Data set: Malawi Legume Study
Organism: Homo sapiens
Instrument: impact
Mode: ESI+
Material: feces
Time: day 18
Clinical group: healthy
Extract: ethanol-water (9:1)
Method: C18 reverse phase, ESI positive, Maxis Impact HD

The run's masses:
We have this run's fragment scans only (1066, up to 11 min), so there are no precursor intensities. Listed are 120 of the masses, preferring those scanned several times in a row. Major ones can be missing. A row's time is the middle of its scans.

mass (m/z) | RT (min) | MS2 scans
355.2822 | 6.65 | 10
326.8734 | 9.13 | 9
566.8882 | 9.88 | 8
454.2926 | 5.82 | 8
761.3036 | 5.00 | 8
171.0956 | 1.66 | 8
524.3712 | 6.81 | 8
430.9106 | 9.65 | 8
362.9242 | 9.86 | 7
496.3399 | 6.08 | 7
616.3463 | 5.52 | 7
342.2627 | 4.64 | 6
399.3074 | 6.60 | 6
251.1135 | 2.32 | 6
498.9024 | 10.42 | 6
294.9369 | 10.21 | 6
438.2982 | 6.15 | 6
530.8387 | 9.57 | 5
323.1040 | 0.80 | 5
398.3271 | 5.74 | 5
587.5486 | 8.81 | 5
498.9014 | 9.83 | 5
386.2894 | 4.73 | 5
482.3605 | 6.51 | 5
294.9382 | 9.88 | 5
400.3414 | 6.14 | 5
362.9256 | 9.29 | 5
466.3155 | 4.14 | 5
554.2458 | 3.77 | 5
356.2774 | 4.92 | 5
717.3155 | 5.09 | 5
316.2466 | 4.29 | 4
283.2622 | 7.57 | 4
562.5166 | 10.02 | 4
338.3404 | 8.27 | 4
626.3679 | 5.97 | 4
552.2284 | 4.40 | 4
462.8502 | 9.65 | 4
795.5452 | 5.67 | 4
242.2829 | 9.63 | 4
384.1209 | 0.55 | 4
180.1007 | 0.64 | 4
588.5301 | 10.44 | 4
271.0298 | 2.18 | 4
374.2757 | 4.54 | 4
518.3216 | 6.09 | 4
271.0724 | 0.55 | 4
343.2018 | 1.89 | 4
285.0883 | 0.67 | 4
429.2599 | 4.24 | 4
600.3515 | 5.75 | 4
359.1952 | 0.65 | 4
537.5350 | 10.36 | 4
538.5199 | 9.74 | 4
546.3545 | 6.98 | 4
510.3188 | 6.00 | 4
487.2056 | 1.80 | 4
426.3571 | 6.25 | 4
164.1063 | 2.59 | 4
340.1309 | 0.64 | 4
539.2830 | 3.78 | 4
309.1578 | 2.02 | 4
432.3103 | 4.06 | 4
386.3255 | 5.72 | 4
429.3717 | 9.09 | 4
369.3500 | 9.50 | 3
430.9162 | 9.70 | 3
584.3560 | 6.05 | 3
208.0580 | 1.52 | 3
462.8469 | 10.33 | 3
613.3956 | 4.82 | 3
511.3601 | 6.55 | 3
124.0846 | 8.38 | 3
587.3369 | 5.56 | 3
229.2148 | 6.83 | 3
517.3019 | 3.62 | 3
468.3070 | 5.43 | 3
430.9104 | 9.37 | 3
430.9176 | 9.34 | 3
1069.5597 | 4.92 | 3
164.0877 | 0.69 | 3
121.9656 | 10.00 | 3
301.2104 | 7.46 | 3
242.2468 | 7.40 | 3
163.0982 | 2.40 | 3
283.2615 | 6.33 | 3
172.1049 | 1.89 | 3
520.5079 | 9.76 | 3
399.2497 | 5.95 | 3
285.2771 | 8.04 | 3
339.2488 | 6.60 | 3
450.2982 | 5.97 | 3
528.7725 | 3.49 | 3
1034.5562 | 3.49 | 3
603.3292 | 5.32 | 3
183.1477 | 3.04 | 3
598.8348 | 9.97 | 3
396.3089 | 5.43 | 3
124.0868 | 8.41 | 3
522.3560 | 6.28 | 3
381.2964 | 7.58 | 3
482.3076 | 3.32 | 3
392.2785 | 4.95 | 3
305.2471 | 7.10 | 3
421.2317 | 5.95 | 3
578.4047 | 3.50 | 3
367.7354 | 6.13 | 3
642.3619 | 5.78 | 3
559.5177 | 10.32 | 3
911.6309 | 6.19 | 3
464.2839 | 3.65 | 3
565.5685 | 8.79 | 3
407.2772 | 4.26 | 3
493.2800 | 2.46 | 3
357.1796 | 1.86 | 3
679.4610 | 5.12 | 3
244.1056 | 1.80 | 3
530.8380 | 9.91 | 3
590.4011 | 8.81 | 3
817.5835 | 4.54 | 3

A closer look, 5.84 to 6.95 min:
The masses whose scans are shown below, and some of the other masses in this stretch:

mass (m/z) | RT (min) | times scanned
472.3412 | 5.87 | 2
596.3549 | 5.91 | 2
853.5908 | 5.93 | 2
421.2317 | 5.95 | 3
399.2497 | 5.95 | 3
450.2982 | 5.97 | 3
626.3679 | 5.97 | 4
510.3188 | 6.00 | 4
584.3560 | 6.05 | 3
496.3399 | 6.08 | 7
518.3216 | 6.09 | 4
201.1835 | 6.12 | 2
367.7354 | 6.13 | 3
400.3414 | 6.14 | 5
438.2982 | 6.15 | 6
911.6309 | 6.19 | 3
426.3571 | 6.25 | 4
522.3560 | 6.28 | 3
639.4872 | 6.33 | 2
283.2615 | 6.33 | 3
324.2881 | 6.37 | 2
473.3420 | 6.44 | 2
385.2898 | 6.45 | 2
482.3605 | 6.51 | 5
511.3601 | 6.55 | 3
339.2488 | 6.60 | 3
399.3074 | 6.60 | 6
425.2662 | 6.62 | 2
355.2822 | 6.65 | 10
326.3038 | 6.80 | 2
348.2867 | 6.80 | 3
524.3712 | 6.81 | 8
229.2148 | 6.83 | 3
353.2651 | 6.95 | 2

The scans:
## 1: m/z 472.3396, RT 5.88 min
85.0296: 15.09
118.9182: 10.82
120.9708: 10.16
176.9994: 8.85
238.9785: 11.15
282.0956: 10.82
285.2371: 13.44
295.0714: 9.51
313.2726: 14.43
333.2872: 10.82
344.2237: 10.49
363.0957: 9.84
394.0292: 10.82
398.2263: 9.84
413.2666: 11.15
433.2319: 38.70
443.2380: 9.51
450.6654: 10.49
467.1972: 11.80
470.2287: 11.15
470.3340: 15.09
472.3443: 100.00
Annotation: Losses from the precursor: C3H9N to 413.2666. Small ions: 85.0296 C4H5O2+. No confident formula. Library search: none.

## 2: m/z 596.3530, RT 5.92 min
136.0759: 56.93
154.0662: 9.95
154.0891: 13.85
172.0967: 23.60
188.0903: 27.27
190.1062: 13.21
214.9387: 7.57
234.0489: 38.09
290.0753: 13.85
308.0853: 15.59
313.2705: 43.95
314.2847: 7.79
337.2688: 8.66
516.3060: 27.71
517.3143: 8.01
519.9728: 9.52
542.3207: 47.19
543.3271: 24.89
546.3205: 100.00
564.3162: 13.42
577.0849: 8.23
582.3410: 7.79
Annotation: Losses from the precursor: 3 H2O to 542.3207. No confident formula. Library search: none.

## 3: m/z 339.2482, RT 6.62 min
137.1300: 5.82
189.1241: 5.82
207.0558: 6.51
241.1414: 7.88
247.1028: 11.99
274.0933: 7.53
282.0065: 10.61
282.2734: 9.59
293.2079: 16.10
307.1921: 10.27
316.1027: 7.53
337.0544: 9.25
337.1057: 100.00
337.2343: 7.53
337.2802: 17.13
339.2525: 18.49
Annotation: Losses from the precursor: C2H6O to 293.2079. Ion formula probably C18H36NaO4+. This scan alone may not settle the call. Some main peaks are unassigned, so the spectrum may be mixed.

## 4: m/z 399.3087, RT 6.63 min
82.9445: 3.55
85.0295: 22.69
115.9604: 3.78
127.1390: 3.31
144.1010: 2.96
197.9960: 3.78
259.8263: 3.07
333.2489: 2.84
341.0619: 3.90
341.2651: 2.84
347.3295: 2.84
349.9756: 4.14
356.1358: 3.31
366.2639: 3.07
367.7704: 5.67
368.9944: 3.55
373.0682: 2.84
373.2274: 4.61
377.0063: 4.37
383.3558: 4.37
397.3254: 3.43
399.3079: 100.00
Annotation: Ion formula probably C21H44NaO5+. Another ion of the same compound would help confirm this.

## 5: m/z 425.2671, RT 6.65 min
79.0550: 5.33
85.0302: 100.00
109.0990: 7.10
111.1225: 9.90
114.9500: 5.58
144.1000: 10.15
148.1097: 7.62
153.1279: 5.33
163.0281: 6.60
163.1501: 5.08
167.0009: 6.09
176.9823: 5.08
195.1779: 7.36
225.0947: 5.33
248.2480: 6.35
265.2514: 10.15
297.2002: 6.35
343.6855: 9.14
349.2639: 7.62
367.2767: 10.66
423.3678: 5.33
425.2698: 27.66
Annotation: Ion formula probably C27H37O4+. This scan alone may not settle the call. Some main peaks are unassigned, so the spectrum may be mixed.

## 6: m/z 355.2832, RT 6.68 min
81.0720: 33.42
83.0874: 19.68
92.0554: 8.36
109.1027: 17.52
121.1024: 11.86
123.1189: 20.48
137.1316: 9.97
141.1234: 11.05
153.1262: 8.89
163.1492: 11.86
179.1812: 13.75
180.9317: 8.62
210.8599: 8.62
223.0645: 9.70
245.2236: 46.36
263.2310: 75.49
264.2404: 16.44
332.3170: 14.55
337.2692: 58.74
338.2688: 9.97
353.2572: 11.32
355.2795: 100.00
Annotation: Small ions: 163.1492 C12H19+, 121.1024 C9H13+. No confident formula. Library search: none.

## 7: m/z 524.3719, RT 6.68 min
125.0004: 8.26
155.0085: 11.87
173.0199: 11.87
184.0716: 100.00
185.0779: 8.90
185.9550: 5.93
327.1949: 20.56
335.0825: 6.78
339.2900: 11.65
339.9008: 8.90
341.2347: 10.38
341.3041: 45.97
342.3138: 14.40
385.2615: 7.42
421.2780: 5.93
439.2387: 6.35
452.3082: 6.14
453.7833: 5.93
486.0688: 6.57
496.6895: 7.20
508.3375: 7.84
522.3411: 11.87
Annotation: Fragments: 342.3138 C24H40N+, 341.3041 C21H41O3+, 339.2900 C21H39O3+, 327.1949 C14H32O6P+, 173.0199 C3H10O6P+, 125.0004 C2H6O4P+. The ion is C26H55NO7P+.

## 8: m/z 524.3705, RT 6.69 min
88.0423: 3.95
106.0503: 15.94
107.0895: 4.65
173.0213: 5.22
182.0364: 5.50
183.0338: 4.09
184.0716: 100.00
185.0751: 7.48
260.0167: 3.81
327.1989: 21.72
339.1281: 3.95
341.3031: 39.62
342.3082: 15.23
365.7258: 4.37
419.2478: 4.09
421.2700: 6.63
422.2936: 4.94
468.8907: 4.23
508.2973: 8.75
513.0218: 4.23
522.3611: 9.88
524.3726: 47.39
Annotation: The ion is C26H55NO7P+. This scan alone may not settle the call.

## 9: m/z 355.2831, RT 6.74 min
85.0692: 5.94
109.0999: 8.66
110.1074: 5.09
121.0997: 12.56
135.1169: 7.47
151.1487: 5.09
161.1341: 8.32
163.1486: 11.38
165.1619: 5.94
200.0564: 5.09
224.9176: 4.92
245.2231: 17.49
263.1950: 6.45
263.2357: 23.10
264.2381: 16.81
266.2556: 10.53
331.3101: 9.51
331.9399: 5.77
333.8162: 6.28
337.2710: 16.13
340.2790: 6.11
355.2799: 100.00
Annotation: Losses from the precursor: H2O to 337.2710. Small ions: 163.1486 C12H19+, 151.1487 C11H19+, 135.1169 C10H15+. No confident formula. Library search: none.

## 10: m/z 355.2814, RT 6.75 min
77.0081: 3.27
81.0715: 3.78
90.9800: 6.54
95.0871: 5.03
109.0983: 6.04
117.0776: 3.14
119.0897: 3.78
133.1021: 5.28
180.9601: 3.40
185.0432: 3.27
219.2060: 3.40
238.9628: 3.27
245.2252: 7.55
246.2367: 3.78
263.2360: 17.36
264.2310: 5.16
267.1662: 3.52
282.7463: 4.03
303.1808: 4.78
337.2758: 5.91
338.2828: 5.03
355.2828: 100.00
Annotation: The ion is C21H39O4+. This scan alone may not settle the call.

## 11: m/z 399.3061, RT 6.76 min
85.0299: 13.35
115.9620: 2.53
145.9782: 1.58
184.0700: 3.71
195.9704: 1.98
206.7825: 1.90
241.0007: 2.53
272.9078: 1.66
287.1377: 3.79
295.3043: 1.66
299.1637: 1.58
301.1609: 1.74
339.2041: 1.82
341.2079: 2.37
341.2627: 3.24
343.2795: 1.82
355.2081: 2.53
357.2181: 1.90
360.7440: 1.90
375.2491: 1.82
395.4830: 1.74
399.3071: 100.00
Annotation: Ion formula probably C21H44NaO5+. Another ion of the same compound would help confirm this.

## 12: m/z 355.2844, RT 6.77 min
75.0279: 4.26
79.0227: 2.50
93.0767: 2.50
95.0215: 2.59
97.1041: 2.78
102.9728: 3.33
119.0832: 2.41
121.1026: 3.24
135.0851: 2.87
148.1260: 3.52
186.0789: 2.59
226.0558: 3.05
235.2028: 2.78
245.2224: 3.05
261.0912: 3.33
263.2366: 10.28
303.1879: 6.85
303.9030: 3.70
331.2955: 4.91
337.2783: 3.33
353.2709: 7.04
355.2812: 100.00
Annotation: A weak lead: MG 18:2, C21H38O4, [M+H]+.

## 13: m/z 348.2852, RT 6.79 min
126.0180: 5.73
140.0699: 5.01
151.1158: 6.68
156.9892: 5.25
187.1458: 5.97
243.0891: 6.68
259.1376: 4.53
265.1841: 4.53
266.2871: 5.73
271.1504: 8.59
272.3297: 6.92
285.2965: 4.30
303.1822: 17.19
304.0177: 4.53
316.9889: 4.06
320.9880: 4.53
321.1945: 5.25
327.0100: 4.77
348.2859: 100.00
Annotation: The ion is C20H39NNaO2+. Another ion of the same compound would help confirm this.

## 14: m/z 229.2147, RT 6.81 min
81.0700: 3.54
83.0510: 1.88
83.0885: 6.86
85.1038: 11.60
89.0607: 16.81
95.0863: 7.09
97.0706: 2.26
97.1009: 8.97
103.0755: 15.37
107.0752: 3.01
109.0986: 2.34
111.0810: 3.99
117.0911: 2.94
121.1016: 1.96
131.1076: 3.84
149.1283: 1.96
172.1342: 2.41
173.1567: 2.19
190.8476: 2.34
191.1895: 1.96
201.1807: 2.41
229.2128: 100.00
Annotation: Small ions: 97.1009 C7H13+. No confident formula. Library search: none.

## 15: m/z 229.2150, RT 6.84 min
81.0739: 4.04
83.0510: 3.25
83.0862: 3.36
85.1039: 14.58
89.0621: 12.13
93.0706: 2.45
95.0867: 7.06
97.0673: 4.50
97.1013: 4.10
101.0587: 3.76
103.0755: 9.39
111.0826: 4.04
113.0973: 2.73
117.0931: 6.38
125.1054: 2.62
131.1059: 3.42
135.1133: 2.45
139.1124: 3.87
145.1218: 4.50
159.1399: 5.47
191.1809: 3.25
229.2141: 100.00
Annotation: Small ions: 97.1013 C7H13+, 83.0862 C6H11+. No confident formula. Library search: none.

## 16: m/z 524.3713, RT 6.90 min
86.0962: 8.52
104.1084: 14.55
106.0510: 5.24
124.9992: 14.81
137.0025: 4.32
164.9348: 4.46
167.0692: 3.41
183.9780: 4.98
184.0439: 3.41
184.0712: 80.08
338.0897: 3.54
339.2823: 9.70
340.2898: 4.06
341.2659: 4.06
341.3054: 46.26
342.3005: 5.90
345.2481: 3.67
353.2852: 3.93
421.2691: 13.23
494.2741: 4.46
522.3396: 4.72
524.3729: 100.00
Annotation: Peaks explained: 421.2691 C21H42O6P+, 342.3005 C20H40NO3+, 341.3054 C21H41O3+, 124.9992 C2H6O4P+, 106.0510 C3H8NO3+, 86.0962 C5H12N+. The ion is C26H55NO7P+.

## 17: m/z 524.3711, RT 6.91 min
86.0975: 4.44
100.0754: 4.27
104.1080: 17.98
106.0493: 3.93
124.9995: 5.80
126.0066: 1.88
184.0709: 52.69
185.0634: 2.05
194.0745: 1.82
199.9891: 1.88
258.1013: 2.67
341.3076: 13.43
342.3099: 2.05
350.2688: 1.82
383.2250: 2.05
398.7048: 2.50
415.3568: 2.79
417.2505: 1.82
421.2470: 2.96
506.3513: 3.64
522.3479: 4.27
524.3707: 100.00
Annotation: Fragments: 124.9995 C2H6O4P+, 106.0493 C3H8NO3+, 104.1080 C5H14NO+, 100.0754 C5H10NO+, 86.0975 C5H12N+. The ion is C26H55NO7P+.

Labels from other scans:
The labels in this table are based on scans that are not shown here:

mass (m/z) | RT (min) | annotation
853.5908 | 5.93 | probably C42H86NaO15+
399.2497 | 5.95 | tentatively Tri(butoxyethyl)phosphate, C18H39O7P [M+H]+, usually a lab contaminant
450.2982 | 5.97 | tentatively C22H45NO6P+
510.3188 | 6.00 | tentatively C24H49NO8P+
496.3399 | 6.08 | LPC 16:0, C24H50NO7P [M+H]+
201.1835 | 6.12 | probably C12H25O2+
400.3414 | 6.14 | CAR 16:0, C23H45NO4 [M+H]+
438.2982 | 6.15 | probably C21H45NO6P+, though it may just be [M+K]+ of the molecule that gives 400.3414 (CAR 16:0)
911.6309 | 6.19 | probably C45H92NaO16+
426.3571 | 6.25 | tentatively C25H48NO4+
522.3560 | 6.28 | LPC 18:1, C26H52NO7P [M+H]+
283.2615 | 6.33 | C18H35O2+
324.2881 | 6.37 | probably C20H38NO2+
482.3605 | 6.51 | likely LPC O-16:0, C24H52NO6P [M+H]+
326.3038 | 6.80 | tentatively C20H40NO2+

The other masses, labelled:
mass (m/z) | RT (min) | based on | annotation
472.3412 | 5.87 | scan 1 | unassigned
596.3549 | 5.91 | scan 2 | unassigned
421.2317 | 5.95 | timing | probably [M+Na]+ of the molecule that gives 399.2497 (tentatively Tri(butoxyethyl)phosphate), usually a lab contaminant
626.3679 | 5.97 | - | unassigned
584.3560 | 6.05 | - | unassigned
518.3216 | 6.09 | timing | probably [M+Na]+ of the molecule that gives 496.3399 (LPC 16:0)
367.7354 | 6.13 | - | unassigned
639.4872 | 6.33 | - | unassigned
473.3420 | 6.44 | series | probably an ethoxylated polymer, one of a series 44.026 Da apart in neutral mass
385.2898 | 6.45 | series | probably an ethoxylated polymer, one of a series 44.026 Da apart in neutral mass
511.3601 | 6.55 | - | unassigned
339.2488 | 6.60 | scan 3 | tentatively C18H36NaO4+ (the spectrum may be mixed)
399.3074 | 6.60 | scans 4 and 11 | tentatively C21H44NaO5+
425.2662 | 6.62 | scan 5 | tentatively C27H37O4+ (the spectrum may be mixed)
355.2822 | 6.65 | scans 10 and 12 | tentatively MG 18:2, C21H38O4 [M+H]+
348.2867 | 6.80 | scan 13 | probably C20H39NNaO2+
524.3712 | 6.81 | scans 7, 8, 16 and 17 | probably C26H55NO7P+
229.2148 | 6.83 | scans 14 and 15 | unassigned
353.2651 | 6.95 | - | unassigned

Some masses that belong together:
- At 5.95 min, 2 masses probably come from one molecule, tentatively Tri(butoxyethyl)phosphate (C18H39O7P), usually a lab contaminant: 399.2497 [M+H]+ and 421.2317 [M+Na]+.
- At 6.08 min, 2 masses probably come from one molecule, LPC 16:0 (C24H50NO7P): 496.3399 [M+H]+ and 518.3216 [M+Na]+.